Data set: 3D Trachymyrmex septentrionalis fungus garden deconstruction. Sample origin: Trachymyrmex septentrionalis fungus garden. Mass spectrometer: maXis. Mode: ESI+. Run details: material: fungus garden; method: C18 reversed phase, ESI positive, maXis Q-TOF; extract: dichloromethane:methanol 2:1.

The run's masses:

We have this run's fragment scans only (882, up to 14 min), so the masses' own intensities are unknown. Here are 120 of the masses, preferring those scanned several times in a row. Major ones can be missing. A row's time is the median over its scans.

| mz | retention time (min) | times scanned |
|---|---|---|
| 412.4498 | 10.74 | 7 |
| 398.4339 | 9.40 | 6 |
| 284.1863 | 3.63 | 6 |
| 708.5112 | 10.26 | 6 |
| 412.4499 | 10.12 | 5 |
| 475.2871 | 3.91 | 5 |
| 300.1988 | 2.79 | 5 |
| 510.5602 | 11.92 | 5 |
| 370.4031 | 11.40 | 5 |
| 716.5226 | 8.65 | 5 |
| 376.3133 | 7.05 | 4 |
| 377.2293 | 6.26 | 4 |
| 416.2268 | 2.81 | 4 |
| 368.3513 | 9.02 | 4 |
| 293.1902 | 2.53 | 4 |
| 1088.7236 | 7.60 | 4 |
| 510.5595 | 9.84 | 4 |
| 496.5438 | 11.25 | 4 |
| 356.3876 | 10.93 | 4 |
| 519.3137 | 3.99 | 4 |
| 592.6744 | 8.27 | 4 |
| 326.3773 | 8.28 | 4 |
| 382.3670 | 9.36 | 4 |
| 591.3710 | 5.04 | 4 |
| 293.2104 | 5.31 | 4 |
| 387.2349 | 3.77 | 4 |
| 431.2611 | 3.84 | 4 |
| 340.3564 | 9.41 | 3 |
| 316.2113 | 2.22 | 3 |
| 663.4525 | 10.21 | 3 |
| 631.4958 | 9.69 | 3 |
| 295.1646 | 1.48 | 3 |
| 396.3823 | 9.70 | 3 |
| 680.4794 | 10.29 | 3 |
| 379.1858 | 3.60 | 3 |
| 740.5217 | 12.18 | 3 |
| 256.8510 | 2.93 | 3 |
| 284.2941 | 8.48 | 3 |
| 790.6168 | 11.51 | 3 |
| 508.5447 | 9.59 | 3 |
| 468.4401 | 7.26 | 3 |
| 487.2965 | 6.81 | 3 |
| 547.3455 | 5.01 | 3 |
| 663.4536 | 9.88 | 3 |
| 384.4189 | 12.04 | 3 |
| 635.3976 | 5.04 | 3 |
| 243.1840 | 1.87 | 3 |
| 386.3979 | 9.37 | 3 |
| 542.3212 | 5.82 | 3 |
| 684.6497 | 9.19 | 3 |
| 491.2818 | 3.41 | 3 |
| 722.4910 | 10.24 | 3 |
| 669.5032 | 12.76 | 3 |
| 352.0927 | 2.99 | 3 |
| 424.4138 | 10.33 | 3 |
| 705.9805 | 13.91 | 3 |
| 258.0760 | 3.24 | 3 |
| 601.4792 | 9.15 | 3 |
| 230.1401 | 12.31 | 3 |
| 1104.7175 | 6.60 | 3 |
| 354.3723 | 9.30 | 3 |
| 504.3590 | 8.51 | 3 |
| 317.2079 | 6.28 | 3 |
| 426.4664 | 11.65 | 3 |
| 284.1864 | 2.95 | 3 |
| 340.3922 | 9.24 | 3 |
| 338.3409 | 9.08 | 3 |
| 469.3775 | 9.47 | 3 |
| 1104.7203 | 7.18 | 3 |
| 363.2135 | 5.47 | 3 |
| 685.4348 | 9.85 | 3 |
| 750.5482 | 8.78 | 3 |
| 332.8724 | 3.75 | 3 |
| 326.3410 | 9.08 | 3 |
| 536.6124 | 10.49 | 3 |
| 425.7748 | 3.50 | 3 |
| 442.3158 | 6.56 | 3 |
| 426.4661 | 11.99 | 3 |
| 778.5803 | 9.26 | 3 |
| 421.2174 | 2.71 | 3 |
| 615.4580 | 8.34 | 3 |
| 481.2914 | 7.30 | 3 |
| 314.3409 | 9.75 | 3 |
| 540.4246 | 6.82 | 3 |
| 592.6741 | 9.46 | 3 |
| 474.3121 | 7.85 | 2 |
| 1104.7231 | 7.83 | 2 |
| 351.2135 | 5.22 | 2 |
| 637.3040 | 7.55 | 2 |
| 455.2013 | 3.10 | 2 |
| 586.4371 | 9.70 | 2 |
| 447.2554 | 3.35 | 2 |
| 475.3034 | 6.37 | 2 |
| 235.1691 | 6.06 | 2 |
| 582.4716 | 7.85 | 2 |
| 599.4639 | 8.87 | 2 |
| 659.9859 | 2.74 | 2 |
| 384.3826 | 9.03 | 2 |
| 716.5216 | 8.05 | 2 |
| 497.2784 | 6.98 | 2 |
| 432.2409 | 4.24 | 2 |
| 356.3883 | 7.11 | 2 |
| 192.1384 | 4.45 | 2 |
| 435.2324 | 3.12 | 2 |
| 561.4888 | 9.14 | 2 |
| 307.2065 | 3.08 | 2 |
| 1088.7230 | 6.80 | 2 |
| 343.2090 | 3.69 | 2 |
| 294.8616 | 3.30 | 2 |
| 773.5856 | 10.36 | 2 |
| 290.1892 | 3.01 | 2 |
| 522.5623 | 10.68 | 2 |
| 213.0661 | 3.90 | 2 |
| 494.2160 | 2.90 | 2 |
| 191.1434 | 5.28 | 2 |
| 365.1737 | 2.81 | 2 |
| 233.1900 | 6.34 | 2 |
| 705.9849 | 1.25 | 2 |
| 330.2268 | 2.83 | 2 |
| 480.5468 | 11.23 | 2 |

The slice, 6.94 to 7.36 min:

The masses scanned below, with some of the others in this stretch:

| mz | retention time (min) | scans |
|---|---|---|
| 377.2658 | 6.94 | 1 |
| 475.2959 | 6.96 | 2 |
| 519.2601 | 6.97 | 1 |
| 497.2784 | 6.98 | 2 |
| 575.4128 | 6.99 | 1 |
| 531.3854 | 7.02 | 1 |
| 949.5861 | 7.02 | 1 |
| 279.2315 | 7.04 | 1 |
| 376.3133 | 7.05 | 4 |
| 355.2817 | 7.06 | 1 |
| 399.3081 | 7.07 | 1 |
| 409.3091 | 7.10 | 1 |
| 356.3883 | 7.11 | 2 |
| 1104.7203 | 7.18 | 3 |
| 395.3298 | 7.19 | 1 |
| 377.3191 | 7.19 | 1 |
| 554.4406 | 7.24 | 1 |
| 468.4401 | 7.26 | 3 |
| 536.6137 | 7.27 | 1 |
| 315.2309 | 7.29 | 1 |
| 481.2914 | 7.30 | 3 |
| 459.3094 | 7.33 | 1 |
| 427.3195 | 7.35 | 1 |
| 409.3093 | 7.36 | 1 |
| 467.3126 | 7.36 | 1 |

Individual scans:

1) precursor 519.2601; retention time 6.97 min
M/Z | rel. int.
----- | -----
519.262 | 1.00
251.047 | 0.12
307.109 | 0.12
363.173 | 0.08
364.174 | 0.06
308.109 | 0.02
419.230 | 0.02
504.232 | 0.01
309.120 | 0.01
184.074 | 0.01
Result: Best ion formula, uncertain: C24H40N4NaO5S+. Another ion of the same compound would help confirm this. Estimated probability 0.64.

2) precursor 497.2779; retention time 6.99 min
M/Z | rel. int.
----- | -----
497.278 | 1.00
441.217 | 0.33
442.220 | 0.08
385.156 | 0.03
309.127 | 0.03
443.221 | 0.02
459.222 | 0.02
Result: Tentatively Cc1c(C)c(S(=O)(=O)NC(N)=NCCCC(N)C(=O)OC(C)(C)C)c(C)c2c1OC(C)(C)CC2 (C24H40N4O5S, [M+H]+). This scan alone may not settle the call. Estimated probability 0.53.
Peaks:
- m/z 497.278 C24H41N4O5S+ (precursor)
- m/z 441.217 C20H33N4O5S+
- m/z 385.156 C16H25N4O5S+
- m/z 309.127 C15H21N2O3S+
Possible structures for C24H40N4O5S [M+H]+ (probability):
- Cc1c(C)c(S(=O)(=O)NC(N)=NCCCC(N)C(=O)OC(C)(C)C)c(C)c2c1OC(C)(C)CC2 53%
- something else 47%

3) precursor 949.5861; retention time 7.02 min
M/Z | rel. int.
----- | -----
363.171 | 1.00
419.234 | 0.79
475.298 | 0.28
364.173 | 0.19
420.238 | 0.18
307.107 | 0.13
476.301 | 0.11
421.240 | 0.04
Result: Best ion formula, uncertain: C56H87O8P2+. Estimated probability 0.68.
Peaks:
- m/z 363.171 C13H33O7P2+
- m/z 307.107 C9H25O7P2+

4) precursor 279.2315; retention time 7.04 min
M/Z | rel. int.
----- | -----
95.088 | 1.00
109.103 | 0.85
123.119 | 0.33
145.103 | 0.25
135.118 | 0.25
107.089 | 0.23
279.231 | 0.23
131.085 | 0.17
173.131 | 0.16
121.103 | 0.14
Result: Composition C18H31O2+; not identified further. This scan alone may not settle the call. Some main peaks are unassigned, so the spectrum may be mixed.

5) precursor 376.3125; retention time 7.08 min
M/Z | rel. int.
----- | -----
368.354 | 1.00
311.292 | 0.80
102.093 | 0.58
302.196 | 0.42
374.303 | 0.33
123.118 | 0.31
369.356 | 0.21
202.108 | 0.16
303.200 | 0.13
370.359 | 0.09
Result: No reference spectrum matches. No formula scored well. Small ions: 123.118 C9H15+, 102.093 C5H12NO+.

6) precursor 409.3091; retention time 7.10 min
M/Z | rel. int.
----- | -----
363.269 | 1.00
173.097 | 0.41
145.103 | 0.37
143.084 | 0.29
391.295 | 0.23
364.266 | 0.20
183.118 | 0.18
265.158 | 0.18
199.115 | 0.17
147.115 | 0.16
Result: Best ion formula, uncertain: C28H41O2+. This scan alone may not settle the call. Estimated probability 0.88.
Peaks:
- m/z 363.269 C26H35O+
- m/z 183.118 C14H15+
- m/z 173.097 C12H13O+
- m/z 145.103 C11H13+

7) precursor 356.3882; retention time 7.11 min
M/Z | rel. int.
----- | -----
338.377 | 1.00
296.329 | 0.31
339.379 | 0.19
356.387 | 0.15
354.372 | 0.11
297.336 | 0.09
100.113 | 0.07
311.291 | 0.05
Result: Likely formula C23H49NO ([M+H]+, ion C23H50NO+). This scan alone may not settle the call. Estimated probability 0.79.
Peaks:
- m/z 356.387 C23H50NO+ (precursor)
- m/z 338.377 C23H48N+
- m/z 100.113 C6H14N+
Possible structures for C23H49NO [M+H]+ (probability):
- 1-(icosylamino)propan-2-ol, CCCCCCCCCCCCCCCCCCCCNCC(C)O 12%
- 1-aminotricosan-2-ol, CCCCCCCCCCCCCCCCCCCCCC(O)CN 3%
- something else 85%

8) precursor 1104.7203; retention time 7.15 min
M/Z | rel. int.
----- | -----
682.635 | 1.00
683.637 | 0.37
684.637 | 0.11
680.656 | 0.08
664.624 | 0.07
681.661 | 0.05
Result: [M+H]+ of C54H106NO19P; a weak lead is MIPC-D (C24), CCCCCCCCCCCCCCCCCCCCCC(O)C(O)C(=O)NC(COP(=O)(O)OC1C(O)C(O)C(O)C(O)C1OC1OC(CO)C(O)C(O)C1O)C(O)C(O)CCCCCCCCCCCCCC or something close to it. Estimated probability 0.52.
Peaks:
- m/z 682.635 C42H84NO5+
- m/z 680.656 C43H86NO4+
- m/z 664.624 C42H82NO4+
Possible structures for C54H106NO19P [M+H]+ (probability):
- MIPC-D (C24), CCCCCCCCCCCCCCCCCCCCCC(O)C(O)C(=O)NC(COP(=O)(O)OC1C(O)C(O)C(O)C(O)C1OC1OC(CO)C(O)C(O)C1O)C(O)C(O)CCCCCCCCCCCCCC 17%
- something else 83%

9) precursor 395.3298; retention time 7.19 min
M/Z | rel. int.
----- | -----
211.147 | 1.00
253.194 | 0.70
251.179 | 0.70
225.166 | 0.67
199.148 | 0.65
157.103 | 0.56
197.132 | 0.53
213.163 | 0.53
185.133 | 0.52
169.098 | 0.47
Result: Composition C28H43O+; not identified further. Estimated probability 1.00.
Peaks:
- m/z 253.194 C19H25+
- m/z 251.179 C19H23+
- m/z 225.166 C17H21+
- m/z 213.163 C16H21+
- m/z 199.148 C15H19+
- m/z 197.132 C15H17+
- m/z 185.133 C14H17+
- m/z 157.103 C12H13+
Possible structures (probability):
- Cerevisterol, CC(C)C(C)C=CC(C)C1CCC2C3=CC(O)C4(O)CC(O)CCC4(C)C3CCC21C as [M+H-2H2O]+ 16%
- ergosta-5,7,22,24(28)-tetraen-3beta-ol, C=C(C=CC(C)C1CCC2C3=CC=C4CC(O)CCC4(C)C3CCC21C)C(C)C as [M+H]+ 14%
- 2beta,3beta,12alpha-trihydroxyergosta-7,22-diene, CC(C)C(C)C=CC(C)C1CCC2C3=CCC4CC(O)C(O)CC4(C)C3CC(O)C21C as [M+H-2H2O]+ 6%
- something else 64%

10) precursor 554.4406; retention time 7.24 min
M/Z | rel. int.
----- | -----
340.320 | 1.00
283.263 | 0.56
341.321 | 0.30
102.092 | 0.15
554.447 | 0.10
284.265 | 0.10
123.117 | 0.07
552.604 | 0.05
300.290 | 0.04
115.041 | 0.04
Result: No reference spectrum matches. No formula scored well. Small ions: 123.117 C9H15+, 102.092 C5H12NO+.

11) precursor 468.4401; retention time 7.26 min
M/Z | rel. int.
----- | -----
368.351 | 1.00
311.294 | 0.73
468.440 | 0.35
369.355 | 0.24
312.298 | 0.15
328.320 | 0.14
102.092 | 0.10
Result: [M+H]+ of C29H57NO3; a weak lead is CCCCCCCCCCCCCCCCCC(=O)OCCN1C(C)(C)CC(O)CC1(C)C or something close to it. Estimated probability 0.63.
Peaks:
- m/z 468.440 C29H58NO3+ (precursor)
- m/z 368.351 C23H46NO2+
- m/z 328.320 C20H42NO2+
- m/z 311.294 C20H39O2+
- m/z 102.092 C5H12NO+

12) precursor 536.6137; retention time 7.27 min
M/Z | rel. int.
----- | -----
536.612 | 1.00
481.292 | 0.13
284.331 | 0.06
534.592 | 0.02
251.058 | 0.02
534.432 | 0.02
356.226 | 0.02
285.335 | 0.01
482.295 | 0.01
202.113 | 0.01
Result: Best ion formula, uncertain: C37H78N+. This scan alone may not settle the call.

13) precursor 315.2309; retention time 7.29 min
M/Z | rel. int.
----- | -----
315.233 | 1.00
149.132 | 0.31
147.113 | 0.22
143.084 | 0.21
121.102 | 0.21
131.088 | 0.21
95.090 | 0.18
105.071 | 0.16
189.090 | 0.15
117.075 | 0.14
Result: Best ion formula, uncertain: C21H31O2+.

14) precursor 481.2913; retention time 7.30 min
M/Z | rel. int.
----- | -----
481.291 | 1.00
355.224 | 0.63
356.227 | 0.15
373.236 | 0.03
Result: Likely formula C28H42O5 ([M+Na]+, ion C28H42NaO5+). This scan alone may not settle the call. Estimated probability 0.77.
Peaks:
- m/z 481.291 C28H42NaO5+ (precursor)
- m/z 373.236 C21H34NaO4+
- m/z 355.224 C21H32NaO3+
Possible structures for C28H42O5 [M+Na]+ (probability):
- Chaxine B, CC(C)C(C)C=CC(C)C1CCC2C(=CC(=O)OC3(C)CCC(O)CC3=O)C(=O)CCC21C 29%
- CC(C)C(C)C=CC(C)C1CCC2C(=CC(=O)OC3CCC(C)(O)C(=O)C3)C(=O)CCC21C 4%
- something else 67%

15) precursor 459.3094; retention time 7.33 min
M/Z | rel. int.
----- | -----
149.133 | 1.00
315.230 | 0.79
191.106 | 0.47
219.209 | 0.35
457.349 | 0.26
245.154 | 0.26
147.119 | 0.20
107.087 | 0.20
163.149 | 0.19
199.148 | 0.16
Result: Elutes with scan 14, and the two masses fit one molecule, C28H42O5, as [M+Na]+ there and [M+H]+ here. The ion is then C28H43O5+.

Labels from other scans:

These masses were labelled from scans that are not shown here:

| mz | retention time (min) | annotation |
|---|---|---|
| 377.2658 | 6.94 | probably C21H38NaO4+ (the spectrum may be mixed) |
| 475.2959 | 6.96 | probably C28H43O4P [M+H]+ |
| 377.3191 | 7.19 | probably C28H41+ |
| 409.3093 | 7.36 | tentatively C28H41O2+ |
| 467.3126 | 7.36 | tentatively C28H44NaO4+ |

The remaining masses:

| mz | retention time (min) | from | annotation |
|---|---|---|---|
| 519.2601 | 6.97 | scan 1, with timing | probably [M+Na]+ of the molecule that gives 497.2784 (C24H40N4O5S) |
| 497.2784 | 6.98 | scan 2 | tentatively Cc1c(C)c(S(=O)(=O)NC(N)=NCCCC(N)C(=O)OC(C)(C)C)c(C)c2c1OC(C)(C)CC2, C24H40N4O5S [M+H]+ |
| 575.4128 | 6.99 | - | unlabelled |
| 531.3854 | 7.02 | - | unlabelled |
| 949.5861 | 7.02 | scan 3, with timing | probably [2M+H]+ of the molecule that gives 475.2959 (C28H43O4P) |
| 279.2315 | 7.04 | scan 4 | probably C18H31O2+ (the spectrum may be mixed) |
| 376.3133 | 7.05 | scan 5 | unlabelled |
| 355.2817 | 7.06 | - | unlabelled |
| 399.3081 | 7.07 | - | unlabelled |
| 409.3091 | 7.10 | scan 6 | tentatively C28H41O2+ |
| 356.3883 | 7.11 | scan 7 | probably C23H49NO [M+H]+ |
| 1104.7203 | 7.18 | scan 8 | tentatively MIPC-D (C24) or an isomer, C54H106NO19P [M+H]+ |
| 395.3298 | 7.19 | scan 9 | C28H43O+ |
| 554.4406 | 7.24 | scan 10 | unlabelled |
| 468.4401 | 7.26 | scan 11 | tentatively CCCCCCCCCCCCCCCCCC(=O)OCCN1C(C)(C)CC(O)CC1(C)C or an isomer, C29H57NO3 [M+H]+, usually a lab contaminant |
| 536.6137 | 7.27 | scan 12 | tentatively C37H78N+ |
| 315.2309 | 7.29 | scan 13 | tentatively C21H31O2+ |
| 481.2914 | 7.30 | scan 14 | probably C28H42O5 [M+Na]+ |
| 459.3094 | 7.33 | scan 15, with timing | probably [M+H]+ of the molecule that gives 481.2914 (C28H42O5) |
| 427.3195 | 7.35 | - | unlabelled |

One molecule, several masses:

- At 6.96 min, 2 masses probably come from one molecule, C28H43O4P: 475.2959 [M+H]+ and 949.5861 [2M+H]+.
- At 6.98 min, 2 masses probably come from one molecule, tentatively Cc1c(C)c(S(=O)(=O)NC(N)=NCCCC(N)C(=O)OC(C)(C)C)c(C)c2c1OC(C)(C)CC2 (C24H40N4O5S): 497.2784 [M+H]+ and 519.2601 [M+Na]+.
- At 7.30 min, 2 masses probably come from one molecule, C28H42O5: 481.2914 [M+Na]+ and 459.3094 [M+H]+.